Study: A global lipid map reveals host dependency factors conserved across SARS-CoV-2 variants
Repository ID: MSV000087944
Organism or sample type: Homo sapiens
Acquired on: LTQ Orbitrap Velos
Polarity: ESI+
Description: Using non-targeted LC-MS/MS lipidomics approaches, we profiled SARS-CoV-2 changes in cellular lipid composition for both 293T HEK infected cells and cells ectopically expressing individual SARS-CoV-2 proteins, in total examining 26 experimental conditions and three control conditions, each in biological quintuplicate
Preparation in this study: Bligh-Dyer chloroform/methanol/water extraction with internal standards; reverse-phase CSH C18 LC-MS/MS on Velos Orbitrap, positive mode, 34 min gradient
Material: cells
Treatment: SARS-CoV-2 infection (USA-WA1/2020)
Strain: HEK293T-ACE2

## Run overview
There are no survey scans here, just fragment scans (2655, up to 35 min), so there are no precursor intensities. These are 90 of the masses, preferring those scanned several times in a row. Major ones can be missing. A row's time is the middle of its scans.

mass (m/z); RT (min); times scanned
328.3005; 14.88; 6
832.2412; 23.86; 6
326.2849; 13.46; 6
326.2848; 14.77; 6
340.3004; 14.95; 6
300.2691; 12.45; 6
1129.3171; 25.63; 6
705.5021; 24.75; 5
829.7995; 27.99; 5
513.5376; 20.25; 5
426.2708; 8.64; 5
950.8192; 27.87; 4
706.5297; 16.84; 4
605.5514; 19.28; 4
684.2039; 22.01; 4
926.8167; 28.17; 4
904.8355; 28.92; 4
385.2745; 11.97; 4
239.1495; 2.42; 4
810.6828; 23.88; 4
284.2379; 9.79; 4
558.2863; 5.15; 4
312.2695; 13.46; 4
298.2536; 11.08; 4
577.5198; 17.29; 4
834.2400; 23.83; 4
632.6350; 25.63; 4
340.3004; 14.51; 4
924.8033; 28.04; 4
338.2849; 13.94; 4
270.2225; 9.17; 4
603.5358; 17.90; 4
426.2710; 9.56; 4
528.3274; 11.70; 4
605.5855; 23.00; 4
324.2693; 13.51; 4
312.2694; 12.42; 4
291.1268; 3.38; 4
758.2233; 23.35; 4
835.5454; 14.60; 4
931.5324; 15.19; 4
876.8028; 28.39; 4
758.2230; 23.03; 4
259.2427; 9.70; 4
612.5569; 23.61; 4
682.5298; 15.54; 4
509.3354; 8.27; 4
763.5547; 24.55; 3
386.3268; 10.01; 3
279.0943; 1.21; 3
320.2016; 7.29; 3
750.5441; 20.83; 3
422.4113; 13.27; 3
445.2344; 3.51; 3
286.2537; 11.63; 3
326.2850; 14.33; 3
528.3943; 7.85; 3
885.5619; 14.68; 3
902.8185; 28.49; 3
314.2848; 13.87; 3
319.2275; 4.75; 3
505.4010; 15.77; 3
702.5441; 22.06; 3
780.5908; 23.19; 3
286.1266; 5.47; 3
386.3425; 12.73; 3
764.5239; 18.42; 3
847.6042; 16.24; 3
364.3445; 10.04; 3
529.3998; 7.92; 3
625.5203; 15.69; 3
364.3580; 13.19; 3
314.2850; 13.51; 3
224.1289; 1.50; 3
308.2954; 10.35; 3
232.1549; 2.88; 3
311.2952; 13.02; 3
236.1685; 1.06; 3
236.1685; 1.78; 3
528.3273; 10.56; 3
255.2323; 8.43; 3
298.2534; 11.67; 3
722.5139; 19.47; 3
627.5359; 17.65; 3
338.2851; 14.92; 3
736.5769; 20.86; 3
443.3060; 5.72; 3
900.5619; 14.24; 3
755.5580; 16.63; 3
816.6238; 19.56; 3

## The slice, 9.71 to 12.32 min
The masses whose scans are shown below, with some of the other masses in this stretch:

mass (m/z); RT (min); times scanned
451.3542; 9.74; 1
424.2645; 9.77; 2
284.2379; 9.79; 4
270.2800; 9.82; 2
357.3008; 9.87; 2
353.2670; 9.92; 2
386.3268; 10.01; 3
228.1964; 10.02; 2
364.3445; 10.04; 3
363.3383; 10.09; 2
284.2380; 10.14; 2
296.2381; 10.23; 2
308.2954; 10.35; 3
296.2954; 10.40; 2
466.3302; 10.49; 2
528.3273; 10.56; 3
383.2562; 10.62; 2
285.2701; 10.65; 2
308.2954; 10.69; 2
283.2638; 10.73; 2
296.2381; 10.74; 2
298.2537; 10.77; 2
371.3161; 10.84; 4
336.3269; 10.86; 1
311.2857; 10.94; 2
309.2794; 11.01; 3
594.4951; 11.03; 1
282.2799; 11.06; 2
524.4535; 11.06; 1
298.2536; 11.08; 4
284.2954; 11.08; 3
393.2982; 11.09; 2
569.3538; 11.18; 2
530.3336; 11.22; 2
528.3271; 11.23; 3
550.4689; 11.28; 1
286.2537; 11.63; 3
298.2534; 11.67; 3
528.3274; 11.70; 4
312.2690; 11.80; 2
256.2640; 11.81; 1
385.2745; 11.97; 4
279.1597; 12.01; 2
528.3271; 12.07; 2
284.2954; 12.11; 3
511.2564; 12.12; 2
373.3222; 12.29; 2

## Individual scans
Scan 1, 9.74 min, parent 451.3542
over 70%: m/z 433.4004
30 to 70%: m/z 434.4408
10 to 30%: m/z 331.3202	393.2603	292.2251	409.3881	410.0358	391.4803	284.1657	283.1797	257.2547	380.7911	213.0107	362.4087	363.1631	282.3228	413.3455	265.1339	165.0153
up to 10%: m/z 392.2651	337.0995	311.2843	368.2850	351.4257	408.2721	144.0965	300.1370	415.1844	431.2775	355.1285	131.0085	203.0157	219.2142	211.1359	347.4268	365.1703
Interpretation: Ion formula probably C26H47N2O4+. Some main peaks are unassigned, so the spectrum may be mixed.

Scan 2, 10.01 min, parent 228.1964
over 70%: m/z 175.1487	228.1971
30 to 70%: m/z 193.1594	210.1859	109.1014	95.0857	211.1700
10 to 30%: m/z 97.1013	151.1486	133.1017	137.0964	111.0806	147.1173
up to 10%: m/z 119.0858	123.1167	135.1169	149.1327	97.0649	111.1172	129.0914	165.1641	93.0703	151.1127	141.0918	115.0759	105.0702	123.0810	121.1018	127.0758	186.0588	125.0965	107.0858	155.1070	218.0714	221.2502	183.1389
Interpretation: The ion is C13H26NO2+. Likely class: Fatty Acyls.
Annotated peaks:
  93.0703 = C7H9+
  95.0857 = C7H11+
  97.0649 = C6H9O+
  97.1013 = C7H13+
  109.1014 = C8H13+
  111.0806 = C7H11O+
  111.1172 = C8H15+
  119.0858 = C9H11+
  123.1167 = C9H15+
  129.0914 = C7H13O2+ (loss of C6H13N)
  133.1017 = C10H13+
  135.1169 = C10H15+
  147.1173 = C11H15+
  149.1327 = C11H17+
  151.1127 = C10H15O+
  151.1486 = C11H19+ (loss of C2H7NO2)
  165.1641 = C12H21+ (loss of CH5NO2)
  175.1487 = C13H19+ (loss of 2 H2O + NH3)
  193.1594 = C13H21O+ (loss of H2O + NH3)
  210.1859 = C13H24NO+ (loss of H2O)
  211.1700 = C13H23O2+ (loss of NH3)
  228.1971 = C13H26NO2+ (precursor)

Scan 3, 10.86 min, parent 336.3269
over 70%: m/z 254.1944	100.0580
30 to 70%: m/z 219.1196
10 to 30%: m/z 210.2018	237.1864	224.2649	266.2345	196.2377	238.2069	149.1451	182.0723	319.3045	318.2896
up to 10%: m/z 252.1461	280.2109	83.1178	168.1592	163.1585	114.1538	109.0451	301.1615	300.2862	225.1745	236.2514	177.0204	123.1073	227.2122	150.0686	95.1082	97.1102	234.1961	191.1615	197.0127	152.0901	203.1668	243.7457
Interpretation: Ion formula probably C22H42NO+. A better scan would help confirm this. Some main peaks are unassigned, so the spectrum may be mixed.

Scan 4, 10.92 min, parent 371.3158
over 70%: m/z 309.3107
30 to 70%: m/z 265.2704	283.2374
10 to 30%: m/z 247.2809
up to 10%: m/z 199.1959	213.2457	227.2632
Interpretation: Ion formula probably C22H43O4+. A better scan would help confirm this. Some main peaks are unassigned, so the spectrum may be mixed.

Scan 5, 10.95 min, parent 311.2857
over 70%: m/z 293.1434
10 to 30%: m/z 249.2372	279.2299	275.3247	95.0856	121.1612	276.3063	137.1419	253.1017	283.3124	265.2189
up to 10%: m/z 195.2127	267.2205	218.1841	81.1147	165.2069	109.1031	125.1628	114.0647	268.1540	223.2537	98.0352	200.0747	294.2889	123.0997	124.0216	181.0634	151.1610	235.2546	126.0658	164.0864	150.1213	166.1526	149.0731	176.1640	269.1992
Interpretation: Fragments with one fitting formula: 98.0352 C3H4N3O+, 95.0856 C7H11+. No confident formula. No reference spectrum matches.

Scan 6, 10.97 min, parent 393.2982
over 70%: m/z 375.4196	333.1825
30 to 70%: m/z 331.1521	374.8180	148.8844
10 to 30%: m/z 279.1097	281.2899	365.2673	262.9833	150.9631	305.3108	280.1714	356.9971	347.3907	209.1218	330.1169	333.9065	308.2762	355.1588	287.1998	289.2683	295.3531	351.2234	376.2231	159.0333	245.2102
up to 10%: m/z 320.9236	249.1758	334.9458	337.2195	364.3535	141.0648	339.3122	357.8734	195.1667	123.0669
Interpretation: Ion formula probably C22H42NaO4+. Another ion of the same compound would help confirm this. Some main peaks are unassigned, so the spectrum may be mixed.

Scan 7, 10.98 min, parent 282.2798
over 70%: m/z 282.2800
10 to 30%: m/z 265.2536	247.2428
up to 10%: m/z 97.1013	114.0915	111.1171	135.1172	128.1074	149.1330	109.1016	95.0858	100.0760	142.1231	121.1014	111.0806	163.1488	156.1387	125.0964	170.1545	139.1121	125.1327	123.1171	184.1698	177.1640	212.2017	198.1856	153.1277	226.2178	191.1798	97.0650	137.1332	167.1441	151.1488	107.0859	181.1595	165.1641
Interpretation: Tentatively the lipid FA 18:1 amide (C18H35NO, [M+H]+).
Annotated peaks:
  95.0858 = C7H11+
  97.0650 = C6H9O+
  97.1013 = C7H13+
  100.0760 = C5H10NO+
  107.0859 = C8H11+
  109.1016 = C8H13+
  111.0806 = C7H11O+
  111.1171 = C8H15+
  114.0915 = C6H12NO+
  121.1014 = C9H13+
  123.1171 = C9H15+
  125.0964 = C8H13O+
  125.1327 = C9H17+
  128.1074 = C7H14NO+
  135.1172 = C10H15+
  137.1332 = C10H17+
  139.1121 = C9H15O+
  142.1231 = C8H16NO+
  149.1330 = C11H17+
  151.1488 = C11H19+
  153.1277 = C10H17O+
  156.1387 = C9H18NO+
  165.1641 = C12H21+
  167.1441 = C11H19O+
  170.1545 = C10H20NO+
  181.1595 = C12H21O+
  184.1698 = C11H22NO+ (loss of C7H14)
  198.1856 = C12H24NO+ (loss of C6H12)
  212.2017 = C13H26NO+ (loss of C5H10)
  226.2178 = C14H28NO+ (loss of C4H8)
  247.2428 = C18H31+ (loss of H2O + NH3)
  265.2536 = C18H33O+ (loss of NH3)
  282.2800 = C18H36NO+ (precursor)

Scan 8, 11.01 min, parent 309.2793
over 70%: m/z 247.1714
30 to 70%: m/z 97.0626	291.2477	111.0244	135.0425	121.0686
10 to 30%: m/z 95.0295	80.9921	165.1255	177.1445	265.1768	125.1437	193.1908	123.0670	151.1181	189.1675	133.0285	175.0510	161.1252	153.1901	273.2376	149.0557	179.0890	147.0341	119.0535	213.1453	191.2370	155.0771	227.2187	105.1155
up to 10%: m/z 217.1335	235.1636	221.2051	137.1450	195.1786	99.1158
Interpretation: Ion formula probably C20H37O2+. Some main peaks are unassigned, so the spectrum may be mixed.

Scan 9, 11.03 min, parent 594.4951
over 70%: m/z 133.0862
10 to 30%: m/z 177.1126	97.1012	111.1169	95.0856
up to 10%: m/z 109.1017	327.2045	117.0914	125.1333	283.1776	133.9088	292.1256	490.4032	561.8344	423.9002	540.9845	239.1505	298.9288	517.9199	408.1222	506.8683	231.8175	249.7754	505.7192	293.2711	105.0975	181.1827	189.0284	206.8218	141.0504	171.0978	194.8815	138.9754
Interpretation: Tentatively CCCCCCCCC=CCCCCCCCCOCCOCCOCCOCCOCCOCCOCCO or a related isomer (C32H64O8, [M+NH4]+).
Annotated peaks:
  95.0856 = C7H11+
  97.1012 = C7H13+
  109.1017 = C8H13+
  111.1169 = C8H15+
  117.0914 = C6H13O2+
  125.1333 = C9H17+

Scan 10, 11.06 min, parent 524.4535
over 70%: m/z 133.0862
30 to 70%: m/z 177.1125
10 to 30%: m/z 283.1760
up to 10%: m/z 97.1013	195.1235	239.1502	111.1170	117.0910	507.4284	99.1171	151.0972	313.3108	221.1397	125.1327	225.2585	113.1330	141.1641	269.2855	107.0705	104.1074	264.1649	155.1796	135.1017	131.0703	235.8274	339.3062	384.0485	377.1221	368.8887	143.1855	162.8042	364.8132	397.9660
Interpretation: Likely formula C28H58O7 ([M+NH4]+, ion C28H62NO7+). Likely class: Organooxygen compounds.
Annotated peaks:
  97.1013 = C7H13+
  111.1170 = C8H15+
  117.0910 = C6H13O2+
  195.1235 = C8H19O5+
  239.1502 = C10H23O6+
  283.1760 = C12H27O7+
  507.4284 = C28H59O7+ (loss of NH3)
Candidates for C28H58O7 [M+NH4]+, with the chance of each:
  CCCCCCCCCCCCCCCCOCCOCCOCCOCCOCCOCCO 47%
  something else 53%

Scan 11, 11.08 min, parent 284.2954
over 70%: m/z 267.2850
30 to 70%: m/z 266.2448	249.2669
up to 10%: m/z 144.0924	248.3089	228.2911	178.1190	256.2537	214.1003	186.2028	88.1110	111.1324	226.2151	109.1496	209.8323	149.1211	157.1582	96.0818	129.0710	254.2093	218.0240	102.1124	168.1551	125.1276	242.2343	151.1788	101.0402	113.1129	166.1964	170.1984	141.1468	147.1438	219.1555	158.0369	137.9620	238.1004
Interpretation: Ion formula probably C18H38NO+. Some main peaks are unassigned, so the spectrum may be mixed.

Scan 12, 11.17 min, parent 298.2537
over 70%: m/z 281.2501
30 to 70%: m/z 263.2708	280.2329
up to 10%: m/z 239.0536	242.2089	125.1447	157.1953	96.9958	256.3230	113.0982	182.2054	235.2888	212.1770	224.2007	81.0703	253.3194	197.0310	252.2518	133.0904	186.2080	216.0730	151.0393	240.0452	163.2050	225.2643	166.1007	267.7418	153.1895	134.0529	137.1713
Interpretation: Ion formula probably C21H32N+. A better scan would help confirm this. Some main peaks are unassigned, so the spectrum may be mixed.

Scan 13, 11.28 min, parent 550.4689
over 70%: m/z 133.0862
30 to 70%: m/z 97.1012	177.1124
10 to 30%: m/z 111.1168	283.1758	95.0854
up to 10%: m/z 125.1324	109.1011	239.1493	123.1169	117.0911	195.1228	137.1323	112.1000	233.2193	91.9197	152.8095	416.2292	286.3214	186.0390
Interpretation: Likely formula C30H60O7 ([M+NH4]+, ion C30H64NO7+).
Annotated peaks:
  95.0854 = C7H11+
  97.1012 = C7H13+
  109.1011 = C8H13+
  111.1168 = C8H15+
  123.1169 = C9H15+
  125.1324 = C9H17+
  239.1493 = C10H23O6+
  283.1758 = C12H27O7+
Candidates for C30H60O7 [M+NH4]+, with the chance of each:
  CCCCCCCCC=CCCCCCCCCOCCOCCOCCOCCOCCOCCO 48%
  something else 52%

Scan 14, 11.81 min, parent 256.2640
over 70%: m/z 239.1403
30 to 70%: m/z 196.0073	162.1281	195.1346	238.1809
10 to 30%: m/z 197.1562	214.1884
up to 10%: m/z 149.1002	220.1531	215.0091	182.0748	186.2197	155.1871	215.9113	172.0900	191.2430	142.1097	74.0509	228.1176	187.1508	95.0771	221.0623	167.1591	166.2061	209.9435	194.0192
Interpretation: Ion formula probably C16H34NO+. Some main peaks are unassigned, so the spectrum may be mixed.

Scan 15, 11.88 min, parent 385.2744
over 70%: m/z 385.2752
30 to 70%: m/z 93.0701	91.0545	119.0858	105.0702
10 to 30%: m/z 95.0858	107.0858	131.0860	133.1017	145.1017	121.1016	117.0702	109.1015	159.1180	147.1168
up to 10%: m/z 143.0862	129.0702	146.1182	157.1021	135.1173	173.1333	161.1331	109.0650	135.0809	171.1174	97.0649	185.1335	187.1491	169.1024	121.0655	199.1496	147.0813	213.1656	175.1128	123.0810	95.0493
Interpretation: The ion is C25H37O3+.
Annotated peaks:
  91.0545 = C7H7+
  93.0701 = C7H9+
  95.0493 = C6H7O+
  95.0858 = C7H11+
  97.0649 = C6H9O+
  105.0702 = C8H9+
  107.0858 = C8H11+
  109.0650 = C7H9O+
  109.1015 = C8H13+
  117.0702 = C9H9+
  119.0858 = C9H11+
  121.0655 = C8H9O+
  121.1016 = C9H13+
  123.0810 = C8H11O+
  129.0702 = C10H9+
  131.0860 = C10H11+
  133.1017 = C10H13+
  135.0809 = C9H11O+
  135.1173 = C10H15+
  143.0862 = C11H11+
  145.1017 = C11H13+
  147.0813 = C10H11O+
  147.1168 = C11H15+
  157.1021 = C12H13+
  159.1180 = C12H15+
  161.1331 = C12H17+
  169.1024 = C13H13+
  171.1174 = C13H15+
  173.1333 = C13H17+
  175.1128 = C12H15O+
  185.1335 = C14H17+
  187.1491 = C14H19+
  199.1496 = C15H19+
  385.2752 = C25H37O3+ (precursor)

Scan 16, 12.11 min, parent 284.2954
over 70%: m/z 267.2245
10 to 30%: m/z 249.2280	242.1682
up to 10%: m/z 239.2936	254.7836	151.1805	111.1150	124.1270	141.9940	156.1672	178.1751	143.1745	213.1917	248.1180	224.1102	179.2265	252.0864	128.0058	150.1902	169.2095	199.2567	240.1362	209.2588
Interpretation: Ion formula probably C18H38NO+. Some main peaks are unassigned, so the spectrum may be mixed.

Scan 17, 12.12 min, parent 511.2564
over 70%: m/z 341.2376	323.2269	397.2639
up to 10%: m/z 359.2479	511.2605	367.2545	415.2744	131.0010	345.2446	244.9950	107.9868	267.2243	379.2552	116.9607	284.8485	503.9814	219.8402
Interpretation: Candidate ion formulas, none certain: C21H46NaO8P2+ 0.26. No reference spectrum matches.

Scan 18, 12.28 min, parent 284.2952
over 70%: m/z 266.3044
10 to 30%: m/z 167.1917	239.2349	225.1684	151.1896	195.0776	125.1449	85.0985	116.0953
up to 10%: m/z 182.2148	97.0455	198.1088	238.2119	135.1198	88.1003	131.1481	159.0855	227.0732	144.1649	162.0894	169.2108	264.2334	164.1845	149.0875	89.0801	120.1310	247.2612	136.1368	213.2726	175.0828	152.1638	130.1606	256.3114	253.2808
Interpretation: Ion formula probably C18H38NO+. Some main peaks are unassigned, so the spectrum may be mixed.

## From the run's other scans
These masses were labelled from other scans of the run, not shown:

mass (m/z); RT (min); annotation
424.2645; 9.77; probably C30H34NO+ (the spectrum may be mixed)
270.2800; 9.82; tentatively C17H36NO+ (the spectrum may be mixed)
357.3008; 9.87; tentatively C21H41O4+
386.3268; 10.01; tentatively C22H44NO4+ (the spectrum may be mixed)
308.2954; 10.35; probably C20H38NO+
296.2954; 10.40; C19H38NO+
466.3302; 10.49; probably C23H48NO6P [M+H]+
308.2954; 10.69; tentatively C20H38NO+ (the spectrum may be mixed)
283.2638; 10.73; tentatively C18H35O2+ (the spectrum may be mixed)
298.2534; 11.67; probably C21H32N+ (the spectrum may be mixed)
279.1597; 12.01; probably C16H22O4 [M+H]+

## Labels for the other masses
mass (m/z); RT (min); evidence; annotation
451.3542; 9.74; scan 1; tentatively C26H47N2O4+ (the spectrum may be mixed)
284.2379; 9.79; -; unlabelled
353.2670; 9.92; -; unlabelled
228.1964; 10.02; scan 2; C13H26NO2+
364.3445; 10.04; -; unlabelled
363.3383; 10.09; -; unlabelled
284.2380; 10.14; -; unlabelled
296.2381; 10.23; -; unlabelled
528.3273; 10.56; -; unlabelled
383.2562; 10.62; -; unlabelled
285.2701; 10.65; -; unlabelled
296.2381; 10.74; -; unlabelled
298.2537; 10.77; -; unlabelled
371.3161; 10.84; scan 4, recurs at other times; tentatively C22H43O4+ (the spectrum may be mixed) (perhaps background, or a peak's tail)
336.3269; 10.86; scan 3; tentatively C22H42NO+ (the spectrum may be mixed)
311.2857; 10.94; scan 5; unlabelled
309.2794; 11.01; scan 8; tentatively C20H37O2+ (the spectrum may be mixed)
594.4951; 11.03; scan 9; tentatively CCCCCCCCC=CCCCCCCCCOCCOCCOCCOCCOCCOCCOCCO or an isomer, C32H64O8 [M+NH4]+, usually a lab contaminant
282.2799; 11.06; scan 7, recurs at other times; tentatively FA 18:1 amide, C18H35NO [M+H]+, usually a lab contaminant (perhaps background, or a peak's tail)
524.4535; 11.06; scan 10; probably C28H58O7 [M+NH4]+
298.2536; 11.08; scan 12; tentatively C21H32N+ (the spectrum may be mixed)
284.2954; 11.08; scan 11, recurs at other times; tentatively C18H38NO+ (the spectrum may be mixed) (perhaps background, or a peak's tail)
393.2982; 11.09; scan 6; tentatively C22H42NaO4+ (the spectrum may be mixed)
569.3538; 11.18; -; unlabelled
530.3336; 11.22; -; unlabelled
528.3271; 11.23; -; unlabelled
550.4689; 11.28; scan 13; probably C30H60O7 [M+NH4]+
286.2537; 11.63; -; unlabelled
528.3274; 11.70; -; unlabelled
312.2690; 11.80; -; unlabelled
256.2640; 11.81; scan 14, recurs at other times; tentatively C16H34NO+ (the spectrum may be mixed) (perhaps background, or a peak's tail)
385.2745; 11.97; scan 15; C25H37O3+
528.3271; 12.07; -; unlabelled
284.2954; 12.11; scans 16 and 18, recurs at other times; tentatively C18H38NO+ (the spectrum may be mixed) (perhaps background, or a peak's tail)
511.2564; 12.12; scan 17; unlabelled
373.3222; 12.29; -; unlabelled